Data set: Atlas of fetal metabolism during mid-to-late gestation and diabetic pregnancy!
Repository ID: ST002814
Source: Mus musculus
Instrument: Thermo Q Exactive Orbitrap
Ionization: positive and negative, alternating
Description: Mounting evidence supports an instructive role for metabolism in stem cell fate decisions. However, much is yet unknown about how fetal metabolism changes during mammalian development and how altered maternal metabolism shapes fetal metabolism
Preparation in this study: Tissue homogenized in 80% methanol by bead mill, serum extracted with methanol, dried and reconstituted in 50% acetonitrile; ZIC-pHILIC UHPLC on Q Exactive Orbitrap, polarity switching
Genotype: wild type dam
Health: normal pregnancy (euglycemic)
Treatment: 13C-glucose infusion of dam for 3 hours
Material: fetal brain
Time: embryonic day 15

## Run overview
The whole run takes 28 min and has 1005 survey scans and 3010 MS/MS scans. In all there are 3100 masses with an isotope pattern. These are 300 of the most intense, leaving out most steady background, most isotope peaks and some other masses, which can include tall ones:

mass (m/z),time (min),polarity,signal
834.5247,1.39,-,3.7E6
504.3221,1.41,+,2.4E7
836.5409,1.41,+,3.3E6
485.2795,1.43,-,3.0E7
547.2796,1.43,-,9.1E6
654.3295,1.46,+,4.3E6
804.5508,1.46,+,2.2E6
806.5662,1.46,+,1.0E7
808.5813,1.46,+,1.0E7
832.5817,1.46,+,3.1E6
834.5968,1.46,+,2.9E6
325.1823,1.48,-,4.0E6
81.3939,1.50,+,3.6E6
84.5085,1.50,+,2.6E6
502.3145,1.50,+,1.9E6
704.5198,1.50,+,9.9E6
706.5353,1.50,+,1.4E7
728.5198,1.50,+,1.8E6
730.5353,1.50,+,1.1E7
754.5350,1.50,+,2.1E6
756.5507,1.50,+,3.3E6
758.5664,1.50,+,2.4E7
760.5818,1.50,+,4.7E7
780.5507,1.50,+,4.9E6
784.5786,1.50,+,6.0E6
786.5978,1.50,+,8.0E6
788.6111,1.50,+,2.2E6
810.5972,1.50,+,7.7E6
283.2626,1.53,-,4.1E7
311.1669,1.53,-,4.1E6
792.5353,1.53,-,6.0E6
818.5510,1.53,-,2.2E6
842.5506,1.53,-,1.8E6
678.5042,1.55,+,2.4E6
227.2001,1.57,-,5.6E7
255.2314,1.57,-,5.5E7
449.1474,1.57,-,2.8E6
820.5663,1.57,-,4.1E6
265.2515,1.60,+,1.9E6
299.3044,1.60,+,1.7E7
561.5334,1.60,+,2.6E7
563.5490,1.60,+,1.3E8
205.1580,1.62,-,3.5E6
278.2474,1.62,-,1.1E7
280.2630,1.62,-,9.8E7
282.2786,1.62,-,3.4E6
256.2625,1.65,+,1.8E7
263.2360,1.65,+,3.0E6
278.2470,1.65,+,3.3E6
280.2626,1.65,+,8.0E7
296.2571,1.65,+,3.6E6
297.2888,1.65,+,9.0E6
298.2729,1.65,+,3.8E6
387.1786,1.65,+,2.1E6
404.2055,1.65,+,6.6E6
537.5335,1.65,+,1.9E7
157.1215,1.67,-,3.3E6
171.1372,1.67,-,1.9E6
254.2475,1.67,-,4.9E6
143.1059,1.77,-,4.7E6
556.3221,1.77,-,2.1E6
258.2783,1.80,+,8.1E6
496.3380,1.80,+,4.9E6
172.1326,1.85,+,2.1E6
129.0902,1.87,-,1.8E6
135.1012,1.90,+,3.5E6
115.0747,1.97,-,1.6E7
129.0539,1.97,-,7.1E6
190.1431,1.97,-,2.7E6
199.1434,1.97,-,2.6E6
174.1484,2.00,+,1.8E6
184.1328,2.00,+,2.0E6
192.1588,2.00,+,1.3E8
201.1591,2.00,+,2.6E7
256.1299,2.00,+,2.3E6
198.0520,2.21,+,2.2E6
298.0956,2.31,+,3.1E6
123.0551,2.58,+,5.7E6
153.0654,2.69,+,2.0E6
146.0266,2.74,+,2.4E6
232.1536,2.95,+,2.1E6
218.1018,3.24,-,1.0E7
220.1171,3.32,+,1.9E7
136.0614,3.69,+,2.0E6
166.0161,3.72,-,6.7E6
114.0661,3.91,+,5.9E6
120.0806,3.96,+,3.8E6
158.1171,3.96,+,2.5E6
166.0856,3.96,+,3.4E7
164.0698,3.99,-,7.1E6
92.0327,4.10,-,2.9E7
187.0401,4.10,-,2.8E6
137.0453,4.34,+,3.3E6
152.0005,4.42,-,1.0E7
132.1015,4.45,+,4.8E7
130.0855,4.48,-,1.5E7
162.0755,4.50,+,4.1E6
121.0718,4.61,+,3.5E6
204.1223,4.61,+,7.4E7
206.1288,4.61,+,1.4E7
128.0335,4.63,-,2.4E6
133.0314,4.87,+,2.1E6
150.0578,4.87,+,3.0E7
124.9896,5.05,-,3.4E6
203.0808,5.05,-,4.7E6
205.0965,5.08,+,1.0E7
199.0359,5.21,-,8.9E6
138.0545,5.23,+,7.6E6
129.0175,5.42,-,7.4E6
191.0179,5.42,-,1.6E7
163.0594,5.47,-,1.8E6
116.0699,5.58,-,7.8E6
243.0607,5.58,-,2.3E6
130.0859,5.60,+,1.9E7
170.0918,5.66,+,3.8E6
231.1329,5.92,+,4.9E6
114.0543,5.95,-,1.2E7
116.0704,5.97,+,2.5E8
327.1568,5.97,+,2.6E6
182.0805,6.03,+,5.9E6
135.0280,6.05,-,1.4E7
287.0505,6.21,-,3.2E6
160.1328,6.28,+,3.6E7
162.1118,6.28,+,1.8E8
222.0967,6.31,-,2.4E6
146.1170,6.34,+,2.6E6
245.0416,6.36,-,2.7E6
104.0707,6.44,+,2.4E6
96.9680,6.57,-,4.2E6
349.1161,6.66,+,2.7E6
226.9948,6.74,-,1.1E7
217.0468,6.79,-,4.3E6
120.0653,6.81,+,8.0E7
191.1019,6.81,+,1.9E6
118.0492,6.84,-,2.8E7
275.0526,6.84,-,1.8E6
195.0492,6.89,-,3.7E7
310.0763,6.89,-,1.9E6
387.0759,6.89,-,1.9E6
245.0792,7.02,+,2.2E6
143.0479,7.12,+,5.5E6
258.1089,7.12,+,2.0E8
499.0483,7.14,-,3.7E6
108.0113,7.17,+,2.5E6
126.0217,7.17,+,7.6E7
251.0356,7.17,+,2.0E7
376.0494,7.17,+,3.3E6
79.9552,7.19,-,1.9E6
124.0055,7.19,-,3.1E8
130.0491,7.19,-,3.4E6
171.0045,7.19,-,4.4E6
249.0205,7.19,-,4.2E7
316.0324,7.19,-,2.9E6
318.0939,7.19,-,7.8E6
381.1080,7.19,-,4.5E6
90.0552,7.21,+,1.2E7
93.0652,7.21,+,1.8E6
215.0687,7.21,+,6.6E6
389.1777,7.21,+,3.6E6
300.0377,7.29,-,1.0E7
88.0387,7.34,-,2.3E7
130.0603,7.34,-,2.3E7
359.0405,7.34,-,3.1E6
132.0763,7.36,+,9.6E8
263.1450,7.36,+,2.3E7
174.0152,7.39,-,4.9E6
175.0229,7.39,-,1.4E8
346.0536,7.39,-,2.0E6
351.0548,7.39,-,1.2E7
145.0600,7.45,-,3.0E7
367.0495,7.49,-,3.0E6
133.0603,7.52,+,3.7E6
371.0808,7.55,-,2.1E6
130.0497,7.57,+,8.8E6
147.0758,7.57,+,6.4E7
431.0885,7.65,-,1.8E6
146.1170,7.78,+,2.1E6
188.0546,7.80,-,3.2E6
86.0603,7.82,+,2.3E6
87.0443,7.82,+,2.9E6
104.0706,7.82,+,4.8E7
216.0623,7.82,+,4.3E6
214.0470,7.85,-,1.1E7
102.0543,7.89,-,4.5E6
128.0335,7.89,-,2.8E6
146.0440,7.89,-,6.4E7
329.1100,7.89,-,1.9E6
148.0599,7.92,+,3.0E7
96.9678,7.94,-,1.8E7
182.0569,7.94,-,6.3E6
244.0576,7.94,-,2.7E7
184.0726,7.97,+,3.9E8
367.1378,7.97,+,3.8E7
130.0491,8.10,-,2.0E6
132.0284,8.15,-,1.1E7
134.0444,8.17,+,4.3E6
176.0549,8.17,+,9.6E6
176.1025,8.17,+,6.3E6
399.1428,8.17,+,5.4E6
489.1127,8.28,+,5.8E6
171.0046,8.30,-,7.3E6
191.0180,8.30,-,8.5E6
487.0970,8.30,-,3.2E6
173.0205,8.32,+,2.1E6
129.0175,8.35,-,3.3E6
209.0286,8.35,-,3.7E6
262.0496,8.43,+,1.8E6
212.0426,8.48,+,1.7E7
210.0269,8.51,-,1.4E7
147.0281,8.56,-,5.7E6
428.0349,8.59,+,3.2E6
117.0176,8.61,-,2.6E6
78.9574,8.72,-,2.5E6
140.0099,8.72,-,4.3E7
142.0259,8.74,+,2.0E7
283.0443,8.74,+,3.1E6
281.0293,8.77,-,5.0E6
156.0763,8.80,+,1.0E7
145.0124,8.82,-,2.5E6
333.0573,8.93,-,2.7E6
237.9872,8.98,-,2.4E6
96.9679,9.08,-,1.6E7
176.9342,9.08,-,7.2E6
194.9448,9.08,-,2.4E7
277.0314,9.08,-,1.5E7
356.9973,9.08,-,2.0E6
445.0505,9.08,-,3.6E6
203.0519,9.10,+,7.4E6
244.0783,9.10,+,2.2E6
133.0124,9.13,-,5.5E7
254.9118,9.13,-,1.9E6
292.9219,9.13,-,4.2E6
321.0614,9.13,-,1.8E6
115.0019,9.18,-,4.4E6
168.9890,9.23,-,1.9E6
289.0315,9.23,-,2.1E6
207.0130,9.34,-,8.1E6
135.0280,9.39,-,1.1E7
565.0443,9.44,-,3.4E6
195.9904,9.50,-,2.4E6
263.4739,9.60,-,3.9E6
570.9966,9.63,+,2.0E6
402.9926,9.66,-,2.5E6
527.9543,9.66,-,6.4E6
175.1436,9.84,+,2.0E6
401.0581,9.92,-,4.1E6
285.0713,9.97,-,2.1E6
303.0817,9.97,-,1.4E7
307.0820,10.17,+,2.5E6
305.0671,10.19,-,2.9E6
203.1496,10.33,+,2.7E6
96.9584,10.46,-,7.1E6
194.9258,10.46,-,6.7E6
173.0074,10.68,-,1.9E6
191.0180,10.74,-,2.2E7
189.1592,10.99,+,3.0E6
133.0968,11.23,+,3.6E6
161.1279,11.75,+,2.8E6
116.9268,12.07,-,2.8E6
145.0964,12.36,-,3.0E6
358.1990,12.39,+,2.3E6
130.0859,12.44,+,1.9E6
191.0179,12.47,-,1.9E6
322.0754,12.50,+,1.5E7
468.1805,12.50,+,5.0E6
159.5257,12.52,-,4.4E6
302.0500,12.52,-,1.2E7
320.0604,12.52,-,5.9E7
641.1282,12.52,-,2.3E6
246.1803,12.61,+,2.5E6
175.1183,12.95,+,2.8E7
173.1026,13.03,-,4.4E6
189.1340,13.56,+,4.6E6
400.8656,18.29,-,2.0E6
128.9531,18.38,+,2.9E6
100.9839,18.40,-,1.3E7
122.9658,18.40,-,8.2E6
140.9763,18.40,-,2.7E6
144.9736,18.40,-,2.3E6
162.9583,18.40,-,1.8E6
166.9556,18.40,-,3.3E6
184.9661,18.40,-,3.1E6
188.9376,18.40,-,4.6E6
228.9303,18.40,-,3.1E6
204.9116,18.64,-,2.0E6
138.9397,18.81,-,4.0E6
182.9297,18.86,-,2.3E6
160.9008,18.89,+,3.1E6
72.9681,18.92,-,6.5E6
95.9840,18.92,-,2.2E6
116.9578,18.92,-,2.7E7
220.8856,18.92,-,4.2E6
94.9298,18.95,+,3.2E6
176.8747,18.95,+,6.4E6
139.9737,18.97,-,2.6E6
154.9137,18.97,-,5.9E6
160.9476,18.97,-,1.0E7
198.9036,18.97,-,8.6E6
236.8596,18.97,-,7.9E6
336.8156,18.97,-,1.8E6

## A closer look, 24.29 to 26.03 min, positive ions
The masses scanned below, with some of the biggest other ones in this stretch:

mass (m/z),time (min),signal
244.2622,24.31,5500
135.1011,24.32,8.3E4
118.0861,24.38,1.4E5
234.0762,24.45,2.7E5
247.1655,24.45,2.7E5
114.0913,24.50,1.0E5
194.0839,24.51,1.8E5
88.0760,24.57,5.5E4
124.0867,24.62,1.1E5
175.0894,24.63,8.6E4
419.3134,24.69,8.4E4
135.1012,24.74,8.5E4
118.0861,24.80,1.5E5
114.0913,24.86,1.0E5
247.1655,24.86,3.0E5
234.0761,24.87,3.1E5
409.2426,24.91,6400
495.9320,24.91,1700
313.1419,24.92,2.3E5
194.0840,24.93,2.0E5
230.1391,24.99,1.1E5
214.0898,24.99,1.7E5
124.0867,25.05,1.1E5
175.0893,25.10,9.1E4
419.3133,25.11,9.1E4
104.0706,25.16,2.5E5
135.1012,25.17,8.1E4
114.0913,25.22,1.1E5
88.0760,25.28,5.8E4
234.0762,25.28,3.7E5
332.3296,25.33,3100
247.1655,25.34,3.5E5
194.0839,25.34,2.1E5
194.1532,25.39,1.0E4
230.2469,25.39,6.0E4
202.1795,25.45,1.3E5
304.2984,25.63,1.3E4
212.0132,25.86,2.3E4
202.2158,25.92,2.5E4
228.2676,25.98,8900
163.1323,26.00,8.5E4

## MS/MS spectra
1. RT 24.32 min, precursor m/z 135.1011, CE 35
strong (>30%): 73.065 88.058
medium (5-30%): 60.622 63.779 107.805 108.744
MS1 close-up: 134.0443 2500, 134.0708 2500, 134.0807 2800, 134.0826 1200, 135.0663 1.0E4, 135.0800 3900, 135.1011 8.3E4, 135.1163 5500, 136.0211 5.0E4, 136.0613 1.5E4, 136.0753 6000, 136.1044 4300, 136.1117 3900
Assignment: [M+H]+ of C6H14O3; a weak lead is 2-(2-Ethoxyethoxy)ethanol, CCOCCOCCO or something close to it.

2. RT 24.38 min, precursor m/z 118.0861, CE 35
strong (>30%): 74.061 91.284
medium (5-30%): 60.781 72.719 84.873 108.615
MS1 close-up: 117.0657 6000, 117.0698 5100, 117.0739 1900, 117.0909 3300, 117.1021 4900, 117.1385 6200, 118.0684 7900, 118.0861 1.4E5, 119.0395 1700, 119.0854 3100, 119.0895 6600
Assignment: Ion formula C5H12NO2+; adduct and structure open. A better scan would help confirm this. Some main peaks are unassigned, so the spectrum may be mixed.

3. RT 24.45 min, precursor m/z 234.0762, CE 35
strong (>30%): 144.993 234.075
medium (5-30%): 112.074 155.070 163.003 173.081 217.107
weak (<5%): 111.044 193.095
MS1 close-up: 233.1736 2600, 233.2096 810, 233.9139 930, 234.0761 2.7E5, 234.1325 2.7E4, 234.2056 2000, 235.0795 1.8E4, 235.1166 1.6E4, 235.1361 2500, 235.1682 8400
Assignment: Tentatively C[N+](C)(CCO)CCCS(=O)(=O)[O-] (C7H17NO4S, [M+Na]+). Estimated probability 0.59.
Peak assignments: m/z 234.075 C7H17NNaO4S+ (precursor) | m/z 163.003 C3H8NaO4S+ loss of C4H9N | m/z 144.993 C3H6NaO3S+ loss of C4H11NO | m/z 112.074 C4H11NNaO+ | m/z 111.044 C6H7O2+
Chance of each structure for C7H17NO4S [M+Na]+: C[N+](C)(CCO)CCCS(=O)(=O)[O-], p=0.59 | not listed, p=0.41

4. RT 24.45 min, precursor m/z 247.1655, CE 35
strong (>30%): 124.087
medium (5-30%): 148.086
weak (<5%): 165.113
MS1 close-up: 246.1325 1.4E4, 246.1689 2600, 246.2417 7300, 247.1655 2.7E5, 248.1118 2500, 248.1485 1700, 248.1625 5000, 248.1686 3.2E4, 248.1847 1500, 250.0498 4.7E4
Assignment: Best ion formula, uncertain: C12H19N6+. Estimated probability 0.74.
Peak assignments: m/z 165.113 C8H13N4+ loss of C4H6N2 | m/z 148.086 C8H10N3+ loss of C4H9N3 | m/z 124.087 C6H10N3+

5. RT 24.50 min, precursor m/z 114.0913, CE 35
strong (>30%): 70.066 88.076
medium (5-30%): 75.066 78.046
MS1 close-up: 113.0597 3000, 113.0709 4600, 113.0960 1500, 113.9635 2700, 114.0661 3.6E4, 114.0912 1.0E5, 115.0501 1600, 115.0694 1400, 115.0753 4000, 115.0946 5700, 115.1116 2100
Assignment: C6H12NO+; most likely C6H11NO as [M+H]+. No structure assigned. Estimated probability 0.77.
Peak assignments: m/z 88.076 C4H10NO+ loss of C2H2 | m/z 70.066 C4H8N+ loss of C2H4O
Chance of each structure for C6H11NO [M+H]+: 2,4,5-trimethyl-2,5-dihydro-1,3-oxazole, CC1=NC(C)OC1C, p=0.26 | not listed, p=0.74

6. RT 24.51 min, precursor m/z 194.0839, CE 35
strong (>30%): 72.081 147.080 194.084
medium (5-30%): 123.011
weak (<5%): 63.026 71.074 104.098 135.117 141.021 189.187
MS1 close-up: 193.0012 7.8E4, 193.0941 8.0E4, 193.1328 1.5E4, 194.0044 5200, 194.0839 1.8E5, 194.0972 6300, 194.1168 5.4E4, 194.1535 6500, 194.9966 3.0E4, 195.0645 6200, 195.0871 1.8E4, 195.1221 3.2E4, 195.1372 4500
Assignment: C7H16NO3S+; most likely C7H17NO4S as [M+H-H2O]+. No structure assigned. A better scan would help confirm this. Estimated probability 0.71.
Peak assignments: m/z 194.084 C7H16NO3S+ (precursor) | m/z 123.011 C3H7O3S+ loss of C4H9N | m/z 72.081 C4H10N+ | m/z 63.026 C2H7S+
Chance of each structure for C7H17NO4S [M+H-H2O]+: 3-[2-hydroxypropyl(methyl)amino]propane-1-sulfonic acid, CC(O)CN(C)CCCS(=O)(=O)O, p=0.32 | not listed, p=0.68

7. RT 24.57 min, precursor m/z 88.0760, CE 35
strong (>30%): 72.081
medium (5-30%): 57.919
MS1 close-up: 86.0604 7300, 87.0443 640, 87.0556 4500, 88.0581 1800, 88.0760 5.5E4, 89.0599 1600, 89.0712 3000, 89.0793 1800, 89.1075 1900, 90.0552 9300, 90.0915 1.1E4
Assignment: Best ion formula, uncertain: C4H10NO+.

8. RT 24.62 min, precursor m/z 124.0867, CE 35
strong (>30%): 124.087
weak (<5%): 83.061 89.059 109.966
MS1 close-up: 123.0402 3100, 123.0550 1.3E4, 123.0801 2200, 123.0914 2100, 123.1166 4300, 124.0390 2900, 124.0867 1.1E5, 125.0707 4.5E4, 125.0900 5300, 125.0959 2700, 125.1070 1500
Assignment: Ion formula C6H10N3+; adduct and structure open. A better scan would help confirm this.

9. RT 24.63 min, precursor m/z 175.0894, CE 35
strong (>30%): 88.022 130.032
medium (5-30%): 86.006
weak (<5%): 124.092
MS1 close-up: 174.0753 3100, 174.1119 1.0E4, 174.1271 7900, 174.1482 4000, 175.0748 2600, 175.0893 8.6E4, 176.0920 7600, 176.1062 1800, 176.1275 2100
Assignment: Tentatively N,N-dimethylmorpholine-4-carbothioamide, CN(C)C(=S)N1CCOCC1 (C7H14N2OS, [M+H]+). Estimated probability 0.59.
Peak assignments: m/z 130.032 C5H8NOS+ loss of C2H7N | m/z 88.022 C3H6NS+ loss of C4H9NO | m/z 86.006 C3H4NS+ loss of C4H11NO
Chance of each structure for C7H14N2OS [M+H]+: N,N-dimethylmorpholine-4-carbothioamide, CN(C)C(=S)N1CCOCC1, p=0.59 | not listed, p=0.41

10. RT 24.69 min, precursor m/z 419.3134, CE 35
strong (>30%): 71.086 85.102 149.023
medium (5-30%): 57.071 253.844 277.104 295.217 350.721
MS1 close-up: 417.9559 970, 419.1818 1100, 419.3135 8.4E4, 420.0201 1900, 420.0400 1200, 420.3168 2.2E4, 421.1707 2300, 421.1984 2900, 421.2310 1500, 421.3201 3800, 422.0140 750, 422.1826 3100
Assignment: C26H43O4+; most likely C26H42O4 as [M+H]+. No structure assigned. Estimated probability 0.98. Class: Benzene and substituted derivatives.
Peak assignments: m/z 149.023 C8H5O3+ | m/z 85.102 C6H13+ | m/z 71.086 C5H11+ | m/z 57.071 C4H9+

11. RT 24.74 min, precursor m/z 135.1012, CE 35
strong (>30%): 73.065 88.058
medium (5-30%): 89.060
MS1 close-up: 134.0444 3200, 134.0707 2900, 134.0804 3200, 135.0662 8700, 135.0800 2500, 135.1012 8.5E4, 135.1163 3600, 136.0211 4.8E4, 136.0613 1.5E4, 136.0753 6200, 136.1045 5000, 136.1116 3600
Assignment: [M+H]+ of C6H14O3; a weak lead is 2-(2-Ethoxyethoxy)ethanol, CCOCCOCCO or something close to it. Estimated probability 0.52.
Peak assignments: m/z 73.065 C4H9O+ loss of C2H6O2
Chance of each structure for C6H14O3 [M+H]+: 2-(2-Ethoxyethoxy)ethanol, CCOCCOCCO, p=0.48 | not listed, p=0.52

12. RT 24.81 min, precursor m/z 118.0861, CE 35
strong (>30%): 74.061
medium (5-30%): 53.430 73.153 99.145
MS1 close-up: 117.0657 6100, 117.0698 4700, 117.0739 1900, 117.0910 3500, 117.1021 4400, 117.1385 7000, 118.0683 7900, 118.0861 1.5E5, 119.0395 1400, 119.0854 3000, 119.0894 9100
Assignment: Ion formula C5H12NO2+; adduct and structure open. A better scan would help confirm this. Estimated probability 0.97.
Peak assignments: m/z 74.061 C3H8NO+ loss of C2H4O

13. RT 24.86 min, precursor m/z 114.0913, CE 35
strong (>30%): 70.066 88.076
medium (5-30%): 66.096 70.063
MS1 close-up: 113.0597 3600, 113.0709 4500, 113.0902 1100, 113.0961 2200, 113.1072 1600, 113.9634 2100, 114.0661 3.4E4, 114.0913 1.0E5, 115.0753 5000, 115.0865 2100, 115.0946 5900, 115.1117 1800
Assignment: Ion formula C6H12NO+; adduct and structure open. Estimated probability 0.94.
Peak assignments: m/z 88.076 C4H10NO+ loss of C2H2 | m/z 70.066 C4H8N+ loss of C2H4O
Chance of each structure for C6H13NO2 [M+H-H2O]+: 4-(2-Hydroxyethyl)morpholine, OCCN1CCOCC1, p=0.26 | not listed, p=0.74

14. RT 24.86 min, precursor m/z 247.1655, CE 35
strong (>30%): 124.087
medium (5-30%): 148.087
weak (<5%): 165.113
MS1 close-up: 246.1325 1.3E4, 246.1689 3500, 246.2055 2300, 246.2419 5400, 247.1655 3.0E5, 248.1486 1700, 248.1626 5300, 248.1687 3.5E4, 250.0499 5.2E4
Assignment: Best ion formula, uncertain: C12H19N6+. Estimated probability 0.74.
Peak assignments: m/z 165.113 C8H13N4+ loss of C4H6N2 | m/z 148.087 C8H10N3+ loss of C4H9N3 | m/z 124.087 C6H10N3+

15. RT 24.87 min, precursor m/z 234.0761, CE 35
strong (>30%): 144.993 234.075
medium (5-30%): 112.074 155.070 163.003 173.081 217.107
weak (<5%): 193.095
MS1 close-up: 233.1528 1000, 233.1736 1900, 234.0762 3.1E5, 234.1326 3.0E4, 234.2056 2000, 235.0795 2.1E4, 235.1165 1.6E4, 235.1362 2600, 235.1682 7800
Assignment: Tentatively C[N+](C)(CCO)CCCS(=O)(=O)[O-] (C7H17NO4S, [M+Na]+). Estimated probability 0.59.
Peak assignments: m/z 234.075 C7H17NNaO4S+ (precursor) | m/z 163.003 C3H8NaO4S+ loss of C4H9N | m/z 144.993 C3H6NaO3S+ loss of C4H11NO | m/z 112.074 C4H11NNaO+
Chance of each structure for C7H17NO4S [M+Na]+: C[N+](C)(CCO)CCCS(=O)(=O)[O-], p=0.59 | not listed, p=0.41

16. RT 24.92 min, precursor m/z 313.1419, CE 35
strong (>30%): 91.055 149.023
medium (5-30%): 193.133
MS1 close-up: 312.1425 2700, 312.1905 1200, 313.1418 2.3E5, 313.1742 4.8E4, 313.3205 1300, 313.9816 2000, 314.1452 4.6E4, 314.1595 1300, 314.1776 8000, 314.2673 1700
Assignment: [M+H]+ of C19H20O4; probably Benzyl butyl phthalate, CCCCOC(=O)c1ccccc1C(=O)OCc1ccccc1 or a near isomer. Estimated probability 0.86.
Peak assignments: m/z 149.023 C8H5O3+ | m/z 91.055 C7H7+

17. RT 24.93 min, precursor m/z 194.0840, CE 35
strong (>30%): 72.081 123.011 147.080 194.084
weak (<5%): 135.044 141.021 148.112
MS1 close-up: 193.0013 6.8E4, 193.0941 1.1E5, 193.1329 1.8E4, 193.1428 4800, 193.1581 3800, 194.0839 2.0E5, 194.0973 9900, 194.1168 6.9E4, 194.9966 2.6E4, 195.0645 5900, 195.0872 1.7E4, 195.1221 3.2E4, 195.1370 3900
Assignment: Best ion formula, uncertain: C7H16NO3S+. Estimated probability 0.77.
Peak assignments: m/z 194.084 C7H16NO3S+ (precursor) | m/z 123.011 C3H7O3S+ loss of C4H9N | m/z 72.081 C4H10N+

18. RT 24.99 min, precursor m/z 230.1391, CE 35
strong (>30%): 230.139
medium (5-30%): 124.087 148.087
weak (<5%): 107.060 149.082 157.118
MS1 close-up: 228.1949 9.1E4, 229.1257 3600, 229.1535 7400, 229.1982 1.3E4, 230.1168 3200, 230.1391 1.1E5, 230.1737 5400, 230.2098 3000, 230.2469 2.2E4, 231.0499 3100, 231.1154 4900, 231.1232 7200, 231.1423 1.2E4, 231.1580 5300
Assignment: Ion formula C12H16N5+; adduct and structure open. Estimated probability 0.98. Class: Diazines. A better scan would help confirm this.
Peak assignments: m/z 230.139 C12H16N5+ (precursor) | m/z 149.082 C7H9N4+ loss of C5H7N | m/z 148.087 C8H10N3+ loss of C4H6N2 | m/z 124.087 C6H10N3+ | m/z 107.060 C6H7N2+

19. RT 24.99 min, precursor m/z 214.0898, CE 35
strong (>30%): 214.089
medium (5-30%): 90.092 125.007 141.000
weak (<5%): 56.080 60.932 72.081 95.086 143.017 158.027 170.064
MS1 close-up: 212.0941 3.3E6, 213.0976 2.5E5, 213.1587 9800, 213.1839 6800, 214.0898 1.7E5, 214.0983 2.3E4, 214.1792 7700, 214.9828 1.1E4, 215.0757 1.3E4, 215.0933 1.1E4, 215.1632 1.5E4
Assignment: Best ion formula, uncertain: C7H18NO4S+. What was isolated is the M+2 isotope of that ion.

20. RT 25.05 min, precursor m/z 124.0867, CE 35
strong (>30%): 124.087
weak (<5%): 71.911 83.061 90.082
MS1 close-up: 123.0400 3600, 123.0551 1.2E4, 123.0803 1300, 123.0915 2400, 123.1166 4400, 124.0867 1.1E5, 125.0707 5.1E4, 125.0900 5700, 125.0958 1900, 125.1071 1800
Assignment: Ion formula C6H10N3+; adduct and structure open. A better scan would help confirm this.

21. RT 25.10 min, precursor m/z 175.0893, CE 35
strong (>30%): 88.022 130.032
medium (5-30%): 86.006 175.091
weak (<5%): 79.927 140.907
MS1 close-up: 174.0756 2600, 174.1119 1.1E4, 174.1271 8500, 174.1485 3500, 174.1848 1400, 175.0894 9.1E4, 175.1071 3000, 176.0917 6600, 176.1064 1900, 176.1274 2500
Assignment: Tentatively N,N-dimethylmorpholine-4-carbothioamide, CN(C)C(=S)N1CCOCC1 (C7H14N2OS, [M+H]+). Estimated probability 0.59.
Peak assignments: m/z 175.091 C7H15N2OS+ (precursor) | m/z 130.032 C5H8NOS+ loss of C2H7N | m/z 88.022 C3H6NS+ loss of C4H9NO | m/z 86.006 C3H4NS+ loss of C4H11NO
Chance of each structure for C7H14N2OS [M+H]+: N,N-dimethylmorpholine-4-carbothioamide, CN(C)C(=S)N1CCOCC1, p=0.59 | not listed, p=0.41

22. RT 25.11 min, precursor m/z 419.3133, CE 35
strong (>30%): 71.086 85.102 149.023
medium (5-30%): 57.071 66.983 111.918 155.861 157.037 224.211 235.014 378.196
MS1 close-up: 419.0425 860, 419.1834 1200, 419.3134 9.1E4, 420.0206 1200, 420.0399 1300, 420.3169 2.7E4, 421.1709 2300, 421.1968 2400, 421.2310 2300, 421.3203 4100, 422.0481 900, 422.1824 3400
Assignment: C26H43O4+; most likely C26H42O4 as [M+H]+. No structure assigned. Estimated probability 0.96.
Peak assignments: m/z 149.023 C8H5O3+ | m/z 85.102 C6H13+ | m/z 71.086 C5H11+ | m/z 57.071 C4H9+

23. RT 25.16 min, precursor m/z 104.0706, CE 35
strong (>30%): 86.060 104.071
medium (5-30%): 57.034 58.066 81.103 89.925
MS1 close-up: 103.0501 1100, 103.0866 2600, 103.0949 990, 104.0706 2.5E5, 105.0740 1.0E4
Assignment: Tentatively 3-aminoisobutanoic acid, CC(CN)C(=O)O (C4H9NO2, [M+H]+). Estimated probability 0.62.
Peak assignments: m/z 104.071 C4H10NO2+ (precursor) | m/z 86.060 C4H8NO+ loss of H2O | m/z 58.066 C3H8N+ loss of CH2O2 | m/z 57.034 C3H5O+ loss of CH5NO
Chance of each structure for C4H9NO2 [M+H]+: 3-aminoisobutanoic acid, CC(CN)C(=O)O, p=0.62 | not listed, p=0.38

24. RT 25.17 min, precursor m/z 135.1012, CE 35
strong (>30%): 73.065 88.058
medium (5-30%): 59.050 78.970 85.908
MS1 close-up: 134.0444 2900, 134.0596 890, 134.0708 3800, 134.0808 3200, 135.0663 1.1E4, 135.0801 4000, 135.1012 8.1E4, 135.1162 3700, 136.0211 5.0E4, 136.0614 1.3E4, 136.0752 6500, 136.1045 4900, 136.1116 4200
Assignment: Ion formula C6H15O3+; adduct and structure open. Estimated probability 0.99.
Peak assignments: m/z 73.065 C4H9O+ loss of C2H6O2 | m/z 59.050 C3H7O+ loss of C3H8O2
Chance of each structure for C6H14O3 [M+H]+: Diglyme, COCCOCCOC, p=0.11 | 1,2,6-Hexanetriol, OCCCCC(O)CO, p=0.08 | 2-(2-Ethoxyethoxy)ethanol, CCOCCOCCO, p=0.05 | not listed, p=0.76

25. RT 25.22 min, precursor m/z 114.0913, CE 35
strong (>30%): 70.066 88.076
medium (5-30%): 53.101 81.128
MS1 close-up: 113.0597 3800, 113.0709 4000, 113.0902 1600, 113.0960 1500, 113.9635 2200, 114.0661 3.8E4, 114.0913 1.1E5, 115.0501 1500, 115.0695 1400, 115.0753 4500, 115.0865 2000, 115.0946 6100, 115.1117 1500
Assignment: C6H12NO+; most likely C6H11NO as [M+H]+. No structure assigned. Estimated probability 0.86.
Peak assignments: m/z 88.076 C4H10NO+ loss of C2H2 | m/z 70.066 C4H8N+ loss of C2H4O
Chance of each structure for C6H13NO2 [M+H-H2O]+: 4-(2-Hydroxyethyl)morpholine, OCCN1CCOCC1, p=0.16 | not listed, p=0.84

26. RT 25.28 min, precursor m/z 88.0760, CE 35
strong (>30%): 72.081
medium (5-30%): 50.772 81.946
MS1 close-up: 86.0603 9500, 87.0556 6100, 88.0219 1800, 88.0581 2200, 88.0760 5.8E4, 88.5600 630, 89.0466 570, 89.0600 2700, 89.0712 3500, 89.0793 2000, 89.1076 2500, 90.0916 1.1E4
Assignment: Best ion formula, uncertain: C4H10NO+.

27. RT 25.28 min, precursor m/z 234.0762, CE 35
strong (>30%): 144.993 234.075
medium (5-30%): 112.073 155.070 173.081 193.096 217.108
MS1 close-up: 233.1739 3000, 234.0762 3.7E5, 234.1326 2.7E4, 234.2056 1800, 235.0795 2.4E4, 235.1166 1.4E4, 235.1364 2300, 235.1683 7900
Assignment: Tentatively C[N+](C)(CCO)CCCS(=O)(=O)[O-] (C7H17NO4S, [M+Na]+). Estimated probability 0.59.
Peak assignments: m/z 234.075 C7H17NNaO4S+ (precursor) | m/z 144.993 C3H6NaO3S+ loss of C4H11NO | m/z 112.073 C4H11NNaO+
Chance of each structure for C7H17NO4S [M+Na]+: C[N+](C)(CCO)CCCS(=O)(=O)[O-], p=0.59 | not listed, p=0.41

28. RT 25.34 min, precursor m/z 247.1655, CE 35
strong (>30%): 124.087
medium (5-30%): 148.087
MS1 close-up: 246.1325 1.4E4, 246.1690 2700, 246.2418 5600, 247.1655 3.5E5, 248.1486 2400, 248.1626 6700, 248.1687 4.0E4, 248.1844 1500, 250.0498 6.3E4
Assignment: Best ion formula, uncertain: C12H19N6+. Estimated probability 0.74.
Peak assignments: m/z 148.087 C8H10N3+ loss of C4H9N3 | m/z 124.087 C6H10N3+

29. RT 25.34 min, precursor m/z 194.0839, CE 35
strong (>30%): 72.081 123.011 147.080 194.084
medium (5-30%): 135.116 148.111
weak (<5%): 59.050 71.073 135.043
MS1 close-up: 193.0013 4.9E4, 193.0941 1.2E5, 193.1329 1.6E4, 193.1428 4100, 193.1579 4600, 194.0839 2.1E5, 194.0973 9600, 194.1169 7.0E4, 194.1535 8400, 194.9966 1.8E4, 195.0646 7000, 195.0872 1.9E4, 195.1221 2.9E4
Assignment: C7H16NO3S+; most likely C7H17NO4S as [M+H-H2O]+. No structure assigned. A better scan would help confirm this. Estimated probability 0.71.
Peak assignments: m/z 194.084 C7H16NO3S+ (precursor) | m/z 123.011 C3H7O3S+ loss of C4H9N | m/z 72.081 C4H10N+ | m/z 59.050 C3H7O+
Chance of each structure for C7H17NO4S [M+H-H2O]+: 3-[2-hydroxypropyl(methyl)amino]propane-1-sulfonic acid, CC(O)CN(C)CCCS(=O)(=O)O, p=0.32 | not listed, p=0.68

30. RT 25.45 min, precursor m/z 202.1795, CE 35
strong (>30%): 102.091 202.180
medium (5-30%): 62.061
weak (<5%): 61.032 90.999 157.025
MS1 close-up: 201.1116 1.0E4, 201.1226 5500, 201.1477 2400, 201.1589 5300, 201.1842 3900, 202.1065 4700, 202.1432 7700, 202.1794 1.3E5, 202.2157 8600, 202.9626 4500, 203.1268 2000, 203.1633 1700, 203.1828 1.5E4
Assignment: [M+H]+ of C11H23NO2, probably 4-Hydroxy-1-(2-hydroxyethyl)-2,2,6,6-tetramethylpiperidine, CC1(C)CC(O)CC(C)(C)N1CCO. Estimated probability 0.77.
Peak assignments: m/z 202.180 C11H24NO2+ (precursor) | m/z 102.091 C5H12NO+ | m/z 62.061 C2H8NO+
Chance of each structure for C11H23NO2 [M+H]+: 4-Hydroxy-1-(2-hydroxyethyl)-2,2,6,6-tetramethylpiperidine, CC1(C)CC(O)CC(C)(C)N1CCO, p=0.77 | not listed, p=0.23

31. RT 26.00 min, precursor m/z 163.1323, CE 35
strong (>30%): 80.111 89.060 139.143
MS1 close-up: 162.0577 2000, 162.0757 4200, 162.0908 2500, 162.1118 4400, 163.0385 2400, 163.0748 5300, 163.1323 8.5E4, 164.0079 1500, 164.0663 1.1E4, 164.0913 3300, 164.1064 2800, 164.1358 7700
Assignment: Ion formula C8H19O3+; adduct and structure open. Estimated probability 0.92.
Peak assignments: m/z 89.060 C4H9O2+ loss of C4H10O
Chance of each structure for C8H18O3 [M+H]+: Diethylene glycol diethyl ether, CCOCCOCCOCC, p=0.29 | not listed, p=0.71

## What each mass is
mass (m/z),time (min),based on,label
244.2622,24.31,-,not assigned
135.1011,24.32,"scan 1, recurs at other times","tentatively 2-(2-Ethoxyethoxy)ethanol or an isomer, C6H14O3 [M+H]+, usually a lab contaminant (perhaps background, or a peak's tail)"
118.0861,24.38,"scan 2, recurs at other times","probably C5H12NO2+ (the spectrum may be mixed) (perhaps background, or a peak's tail)"
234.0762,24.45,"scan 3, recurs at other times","tentatively C[N+](C)(CCO)CCCS(=O)(=O)[O-], C7H17NO4S [M+Na]+, usually a lab contaminant (perhaps background, or a peak's tail)"
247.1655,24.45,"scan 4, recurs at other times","tentatively C12H19N6+ (perhaps background, or a peak's tail)"
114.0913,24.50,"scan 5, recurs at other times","probably C6H11NO [M+H]+ (perhaps background, or a peak's tail)"
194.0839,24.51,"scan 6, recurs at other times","probably C7H17NO4S [M+H-H2O]+ (perhaps background, or a peak's tail)"
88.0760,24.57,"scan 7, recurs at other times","tentatively C4H10NO+ (perhaps background, or a peak's tail)"
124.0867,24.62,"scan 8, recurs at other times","probably C6H10N3+ (perhaps background, or a peak's tail)"
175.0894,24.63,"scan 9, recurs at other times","tentatively N,N-dimethylmorpholine-4-carbothioamide, C7H14N2OS [M+H]+ (perhaps background, or a peak's tail)"
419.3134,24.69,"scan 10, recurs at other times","probably C26H42O4 [M+H]+ (perhaps background, or a peak's tail)"
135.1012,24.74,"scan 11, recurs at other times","tentatively 2-(2-Ethoxyethoxy)ethanol or an isomer, C6H14O3 [M+H]+, usually a lab contaminant (perhaps background, or a peak's tail)"
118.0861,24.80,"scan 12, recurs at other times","probably C5H12NO2+ (perhaps background, or a peak's tail)"
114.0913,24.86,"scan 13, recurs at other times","C6H12NO+ (perhaps background, or a peak's tail)"
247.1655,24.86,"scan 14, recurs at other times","tentatively C12H19N6+ (perhaps background, or a peak's tail)"
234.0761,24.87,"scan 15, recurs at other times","tentatively C[N+](C)(CCO)CCCS(=O)(=O)[O-], C7H17NO4S [M+Na]+, usually a lab contaminant (perhaps background, or a peak's tail)"
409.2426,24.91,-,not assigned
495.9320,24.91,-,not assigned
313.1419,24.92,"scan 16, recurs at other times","likely Benzyl butyl phthalate or an isomer, C19H20O4 [M+H]+, usually a lab contaminant (perhaps background, or a peak's tail)"
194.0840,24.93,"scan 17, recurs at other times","tentatively C7H16NO3S+ (perhaps background, or a peak's tail)"
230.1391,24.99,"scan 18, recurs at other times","probably C12H16N5+ (perhaps background, or a peak's tail)"
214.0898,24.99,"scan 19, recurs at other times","perhaps an isotope peak of C7H18NO4S+ (perhaps background, or a peak's tail)"
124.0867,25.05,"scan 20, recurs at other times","probably C6H10N3+ (perhaps background, or a peak's tail)"
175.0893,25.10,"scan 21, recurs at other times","tentatively N,N-dimethylmorpholine-4-carbothioamide, C7H14N2OS [M+H]+ (perhaps background, or a peak's tail)"
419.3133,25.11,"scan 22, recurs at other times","probably C26H42O4 [M+H]+ (perhaps background, or a peak's tail)"
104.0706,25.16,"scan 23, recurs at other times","tentatively 3-aminoisobutanoic acid, C4H9NO2 [M+H]+ (perhaps background, or a peak's tail)"
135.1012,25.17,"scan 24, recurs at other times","C6H15O3+ (perhaps background, or a peak's tail)"
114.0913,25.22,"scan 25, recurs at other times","probably C6H11NO [M+H]+ (perhaps background, or a peak's tail)"
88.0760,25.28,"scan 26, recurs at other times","tentatively C4H10NO+ (perhaps background, or a peak's tail)"
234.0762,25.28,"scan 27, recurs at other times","tentatively C[N+](C)(CCO)CCCS(=O)(=O)[O-], C7H17NO4S [M+Na]+, usually a lab contaminant (perhaps background, or a peak's tail)"
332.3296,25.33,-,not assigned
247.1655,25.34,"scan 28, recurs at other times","tentatively C12H19N6+ (perhaps background, or a peak's tail)"
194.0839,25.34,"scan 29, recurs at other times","probably C7H17NO4S [M+H-H2O]+ (perhaps background, or a peak's tail)"
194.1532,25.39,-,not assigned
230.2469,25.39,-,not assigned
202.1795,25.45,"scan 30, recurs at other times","likely 4-Hydroxy-1-(2-hydroxyethyl)-2,2,6,6-tetramethylpiperidine, C11H23NO2 [M+H]+, usually a lab contaminant (perhaps background, or a peak's tail)"
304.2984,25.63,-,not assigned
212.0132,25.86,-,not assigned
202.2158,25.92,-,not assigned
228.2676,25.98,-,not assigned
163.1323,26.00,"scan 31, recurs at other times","C8H19O3+ (perhaps background, or a peak's tail)"